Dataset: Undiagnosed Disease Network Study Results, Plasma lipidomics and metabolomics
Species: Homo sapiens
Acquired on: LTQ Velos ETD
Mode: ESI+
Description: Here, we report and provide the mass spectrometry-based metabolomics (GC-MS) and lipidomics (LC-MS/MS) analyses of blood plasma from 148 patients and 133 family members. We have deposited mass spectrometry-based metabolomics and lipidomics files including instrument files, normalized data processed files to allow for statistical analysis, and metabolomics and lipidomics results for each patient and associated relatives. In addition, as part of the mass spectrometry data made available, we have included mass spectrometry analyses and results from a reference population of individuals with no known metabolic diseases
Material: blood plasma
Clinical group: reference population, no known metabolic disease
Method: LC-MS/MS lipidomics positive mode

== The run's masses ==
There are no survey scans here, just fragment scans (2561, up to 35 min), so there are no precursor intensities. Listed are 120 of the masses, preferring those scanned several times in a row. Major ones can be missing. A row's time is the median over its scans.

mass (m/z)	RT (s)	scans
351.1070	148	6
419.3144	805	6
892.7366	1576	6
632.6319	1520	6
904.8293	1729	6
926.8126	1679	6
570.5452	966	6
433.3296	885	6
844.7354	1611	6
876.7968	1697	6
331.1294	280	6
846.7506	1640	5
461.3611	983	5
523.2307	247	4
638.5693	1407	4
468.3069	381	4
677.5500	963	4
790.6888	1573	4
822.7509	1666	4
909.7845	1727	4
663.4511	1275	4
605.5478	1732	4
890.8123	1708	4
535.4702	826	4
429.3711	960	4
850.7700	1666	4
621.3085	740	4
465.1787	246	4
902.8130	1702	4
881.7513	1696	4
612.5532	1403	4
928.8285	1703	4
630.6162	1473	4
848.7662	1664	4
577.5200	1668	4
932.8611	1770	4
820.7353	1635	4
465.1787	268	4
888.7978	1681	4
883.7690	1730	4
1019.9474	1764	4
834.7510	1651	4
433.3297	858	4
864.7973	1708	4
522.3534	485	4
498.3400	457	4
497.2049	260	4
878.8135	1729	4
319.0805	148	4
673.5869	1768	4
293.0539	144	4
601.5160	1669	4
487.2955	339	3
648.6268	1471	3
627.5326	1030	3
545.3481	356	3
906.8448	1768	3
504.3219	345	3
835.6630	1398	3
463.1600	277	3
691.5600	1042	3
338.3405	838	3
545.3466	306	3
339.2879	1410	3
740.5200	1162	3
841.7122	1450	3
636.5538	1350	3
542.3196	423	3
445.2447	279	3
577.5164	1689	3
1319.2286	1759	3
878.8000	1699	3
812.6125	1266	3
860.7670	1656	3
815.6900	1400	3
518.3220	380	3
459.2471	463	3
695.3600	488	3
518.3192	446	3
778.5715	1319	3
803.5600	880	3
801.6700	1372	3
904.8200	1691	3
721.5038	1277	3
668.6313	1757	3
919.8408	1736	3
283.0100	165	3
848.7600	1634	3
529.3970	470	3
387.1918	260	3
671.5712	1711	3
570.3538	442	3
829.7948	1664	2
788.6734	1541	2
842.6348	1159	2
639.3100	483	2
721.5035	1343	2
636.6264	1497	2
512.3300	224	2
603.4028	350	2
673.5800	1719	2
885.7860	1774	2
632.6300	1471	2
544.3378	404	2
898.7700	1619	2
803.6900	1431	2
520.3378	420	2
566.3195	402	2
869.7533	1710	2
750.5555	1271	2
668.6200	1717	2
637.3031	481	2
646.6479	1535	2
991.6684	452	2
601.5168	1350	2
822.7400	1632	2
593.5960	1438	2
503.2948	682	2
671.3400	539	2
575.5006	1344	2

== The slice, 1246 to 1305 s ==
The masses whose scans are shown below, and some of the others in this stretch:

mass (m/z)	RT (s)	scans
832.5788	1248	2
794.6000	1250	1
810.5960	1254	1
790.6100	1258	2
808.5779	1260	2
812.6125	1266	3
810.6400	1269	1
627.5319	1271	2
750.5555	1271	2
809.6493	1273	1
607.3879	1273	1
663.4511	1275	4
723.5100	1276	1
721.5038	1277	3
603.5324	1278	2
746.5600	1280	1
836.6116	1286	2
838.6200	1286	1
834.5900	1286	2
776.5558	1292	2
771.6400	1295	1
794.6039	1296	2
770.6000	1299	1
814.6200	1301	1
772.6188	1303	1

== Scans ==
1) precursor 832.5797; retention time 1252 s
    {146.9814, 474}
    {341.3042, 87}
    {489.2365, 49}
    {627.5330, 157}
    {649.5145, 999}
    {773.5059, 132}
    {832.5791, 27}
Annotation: Tentatively the lipid PC 38:4 (C46H84NO8P, [M+Na]+). Confidence 0.50.
Annotated peaks:
146.9814: C2H5NaO4P+
341.3042: C21H41O3+
489.2365: C25H39NaO6P+
627.5330: C41H71O4+
773.5059: C43H75NaO8P+ (C3H9N lost)
832.5791: precursor

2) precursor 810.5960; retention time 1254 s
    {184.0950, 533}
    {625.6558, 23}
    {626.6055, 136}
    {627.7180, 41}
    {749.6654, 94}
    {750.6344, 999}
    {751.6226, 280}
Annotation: Tentative composition C46H85NO8P+. A better scan would help confirm this. Some main peaks are unassigned, so the spectrum may be mixed.

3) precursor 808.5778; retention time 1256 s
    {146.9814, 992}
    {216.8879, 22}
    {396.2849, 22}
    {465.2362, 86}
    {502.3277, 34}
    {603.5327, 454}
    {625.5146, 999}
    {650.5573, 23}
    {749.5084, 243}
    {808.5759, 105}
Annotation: Tentative composition C44H84NNaO8P+. Confidence 0.64.
Annotated peaks:
146.9814: C2H5NaO4P+
465.2362: C23H39NaO6P+
749.5084: C41H75NaO8P+ (C3H9N lost)
808.5759: precursor

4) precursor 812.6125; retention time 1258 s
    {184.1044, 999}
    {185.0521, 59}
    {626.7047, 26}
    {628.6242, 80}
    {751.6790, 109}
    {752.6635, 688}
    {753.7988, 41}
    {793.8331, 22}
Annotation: Tentative composition C46H87NO8P+. A better scan would help confirm this. Some main peaks are unassigned, so the spectrum may be mixed.

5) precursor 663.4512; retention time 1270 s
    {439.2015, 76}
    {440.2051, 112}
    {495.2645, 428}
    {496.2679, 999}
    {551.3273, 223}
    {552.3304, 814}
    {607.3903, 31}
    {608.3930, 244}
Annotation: [M+H]+ of C42H63O4P, probably Tris(2,4-di-tert-butylphenyl)phosphate, CC(C)(C)c1ccc(OP(=O)(Oc2ccc(C(C)(C)C)cc2C(C)(C)C)Oc2ccc(C(C)(C)C)cc2C(C)(C)C)c(C(C)(C)C)c1. Some main peaks are unassigned, so the spectrum may be mixed.

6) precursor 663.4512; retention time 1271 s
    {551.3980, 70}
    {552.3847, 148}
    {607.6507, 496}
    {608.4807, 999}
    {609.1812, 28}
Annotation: Composition C42H64O4P+; not identified further. A better scan would help confirm this.

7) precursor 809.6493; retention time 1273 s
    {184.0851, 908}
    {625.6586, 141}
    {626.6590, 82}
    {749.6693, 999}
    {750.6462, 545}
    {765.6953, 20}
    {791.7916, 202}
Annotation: Tentative composition C47H90N2O6P+. A better scan would help confirm this.

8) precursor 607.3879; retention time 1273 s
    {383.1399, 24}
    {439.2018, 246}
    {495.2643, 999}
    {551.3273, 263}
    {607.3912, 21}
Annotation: C38H56O4P+; most likely C38H55O4P as [M+H]+. No structure assigned. Confidence 0.88.
Ranked candidates for C38H55O4P [M+H]+:
CC(C)(C)c1ccc(OP(=O)(Oc2ccc(C(C)(C)C)cc2C(C)(C)C)Oc2ccc(C(C)(C)C)cc2C(C)(C)C)cc1 (in silico), p=0.16
(2-tert-butylphenyl) bis(2,4-ditert-butylphenyl) phosphate, CC(C)(C)c1ccc(OP(=O)(Oc2ccccc2C(C)(C)C)Oc2ccc(C(C)(C)C)cc2C(C)(C)C)c(C(C)(C)C)c1, p=0.04
not listed, p=0.80
Annotated peaks:
439.2018: C26H32O4P+ (C12H24 lost)
495.2643: C30H40O4P+ (C8H16 lost)
551.3273: C34H48O4P+ (C4H8 lost)
607.3912: precursor

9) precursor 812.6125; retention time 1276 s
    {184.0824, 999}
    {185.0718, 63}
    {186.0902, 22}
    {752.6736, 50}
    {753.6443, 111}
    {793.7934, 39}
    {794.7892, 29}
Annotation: Tentative composition C46H87NO8P+. A better scan would help confirm this.

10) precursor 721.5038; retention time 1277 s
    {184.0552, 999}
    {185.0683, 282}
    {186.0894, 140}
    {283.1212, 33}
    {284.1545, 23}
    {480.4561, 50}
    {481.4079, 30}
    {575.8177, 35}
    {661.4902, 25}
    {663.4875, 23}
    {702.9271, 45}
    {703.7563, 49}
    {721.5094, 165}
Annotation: Tentative composition C38H73O12+. A better scan would help confirm this. Some main peaks are unassigned, so the spectrum may be mixed.

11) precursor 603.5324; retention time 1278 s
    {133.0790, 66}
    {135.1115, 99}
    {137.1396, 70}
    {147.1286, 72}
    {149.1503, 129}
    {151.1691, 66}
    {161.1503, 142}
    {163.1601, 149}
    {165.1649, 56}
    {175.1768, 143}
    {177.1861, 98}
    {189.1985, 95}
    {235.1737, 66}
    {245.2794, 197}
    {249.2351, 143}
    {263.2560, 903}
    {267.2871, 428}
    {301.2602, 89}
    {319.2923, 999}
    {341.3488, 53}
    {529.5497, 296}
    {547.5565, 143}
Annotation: Tentative composition C39H71O4+.

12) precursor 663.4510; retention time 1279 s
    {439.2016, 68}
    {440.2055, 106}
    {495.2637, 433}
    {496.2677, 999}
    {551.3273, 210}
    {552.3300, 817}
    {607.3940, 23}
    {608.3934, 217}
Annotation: [M+H]+ of C42H63O4P, probably Tris(2,4-di-tert-butylphenyl)phosphate, CC(C)(C)c1ccc(OP(=O)(Oc2ccc(C(C)(C)C)cc2C(C)(C)C)Oc2ccc(C(C)(C)C)cc2C(C)(C)C)c(C(C)(C)C)c1. Some main peaks are unassigned, so the spectrum may be mixed.

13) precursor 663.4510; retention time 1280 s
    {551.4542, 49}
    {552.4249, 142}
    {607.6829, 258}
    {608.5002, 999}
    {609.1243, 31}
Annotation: Composition C42H64O4P+; not identified further. A better scan would help confirm this. Some main peaks are unassigned, so the spectrum may be mixed.

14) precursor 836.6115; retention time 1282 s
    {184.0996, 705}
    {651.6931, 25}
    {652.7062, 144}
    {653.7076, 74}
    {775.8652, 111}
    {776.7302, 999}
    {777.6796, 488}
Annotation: Tentative composition C48H87NO8P+. A better scan would help confirm this. Some main peaks are unassigned, so the spectrum may be mixed.

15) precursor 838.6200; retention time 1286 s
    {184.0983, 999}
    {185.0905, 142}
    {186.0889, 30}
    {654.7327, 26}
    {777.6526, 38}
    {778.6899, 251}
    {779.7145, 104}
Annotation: Tentative composition C48H87NO8P+. What was isolated is the M+2 isotope of that ion.

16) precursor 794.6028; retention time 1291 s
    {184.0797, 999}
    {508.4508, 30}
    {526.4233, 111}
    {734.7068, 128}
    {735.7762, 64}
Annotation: Tentative composition C46H85NO7P+. Some main peaks are unassigned, so the spectrum may be mixed.

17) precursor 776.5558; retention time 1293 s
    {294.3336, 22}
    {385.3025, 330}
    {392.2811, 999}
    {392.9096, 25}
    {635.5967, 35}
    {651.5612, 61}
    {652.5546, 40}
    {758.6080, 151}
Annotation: Tentative composition C45H79NO7P+. A better scan would help confirm this.

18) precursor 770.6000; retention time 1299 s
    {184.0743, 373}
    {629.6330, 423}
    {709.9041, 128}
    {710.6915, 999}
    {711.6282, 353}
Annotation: Tentative composition C44H85NO7P+. A better scan would help confirm this. Some main peaks are unassigned, so the spectrum may be mixed.

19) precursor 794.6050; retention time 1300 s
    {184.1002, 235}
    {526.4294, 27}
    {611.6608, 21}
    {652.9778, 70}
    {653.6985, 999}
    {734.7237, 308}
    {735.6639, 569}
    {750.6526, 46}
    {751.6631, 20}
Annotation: Tentative composition C46H85NO7P+. A better scan would help confirm this. Some main peaks are unassigned, so the spectrum may be mixed.

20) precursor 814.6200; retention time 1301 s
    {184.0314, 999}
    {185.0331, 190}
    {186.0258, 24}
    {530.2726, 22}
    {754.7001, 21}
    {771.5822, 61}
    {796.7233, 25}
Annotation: Tentatively the lipid PC 38:3 (C46H86NO8P, [M+H]+). What was isolated is the M+2 isotope of that ion. Confidence 0.68.

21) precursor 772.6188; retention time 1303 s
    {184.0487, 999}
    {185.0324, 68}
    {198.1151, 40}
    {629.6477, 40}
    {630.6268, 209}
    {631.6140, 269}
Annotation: Tentative composition C44H87NO7P+. A better scan would help confirm this. Confidence 0.79.
Annotated peaks:
631.6140: C39H84O3P+ (C5H3NO4 lost)

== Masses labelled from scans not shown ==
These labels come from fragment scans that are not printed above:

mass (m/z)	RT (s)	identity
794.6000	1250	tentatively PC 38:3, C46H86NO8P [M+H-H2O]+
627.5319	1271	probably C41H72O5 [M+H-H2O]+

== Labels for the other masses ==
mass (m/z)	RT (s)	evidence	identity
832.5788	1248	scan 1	tentatively PC 38:4, C46H84NO8P [M+Na]+
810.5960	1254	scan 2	tentatively C46H85NO8P+ (the spectrum may be mixed)
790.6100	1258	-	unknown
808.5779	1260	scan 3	tentatively C44H84NNaO8P+
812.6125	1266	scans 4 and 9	tentatively C46H87NO8P+ (the spectrum may be mixed)
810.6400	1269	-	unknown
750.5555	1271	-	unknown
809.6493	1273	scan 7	tentatively C47H90N2O6P+
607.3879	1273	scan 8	probably C38H55O4P [M+H]+
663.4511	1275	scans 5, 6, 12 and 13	likely Tris(2,4-di-tert-butylphenyl)phosphate, C42H63O4P [M+H]+ (the spectrum may be mixed), usually a lab contaminant
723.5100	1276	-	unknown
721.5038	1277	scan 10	tentatively C38H73O12+ (the spectrum may be mixed)
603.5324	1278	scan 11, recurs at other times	tentatively C39H71O4+ (perhaps background, or a peak's tail)
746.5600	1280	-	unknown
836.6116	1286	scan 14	tentatively C48H87NO8P+ (the spectrum may be mixed)
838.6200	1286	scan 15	perhaps an isotope peak of C48H87NO8P+
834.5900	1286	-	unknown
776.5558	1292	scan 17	tentatively C45H79NO7P+
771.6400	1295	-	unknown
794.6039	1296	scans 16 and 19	tentatively C46H85NO7P+ (the spectrum may be mixed)
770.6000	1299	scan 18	tentatively C44H85NO7P+ (the spectrum may be mixed)
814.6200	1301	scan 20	perhaps an isotope peak of C46H87NO8P+
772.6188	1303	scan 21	tentatively C44H87NO7P+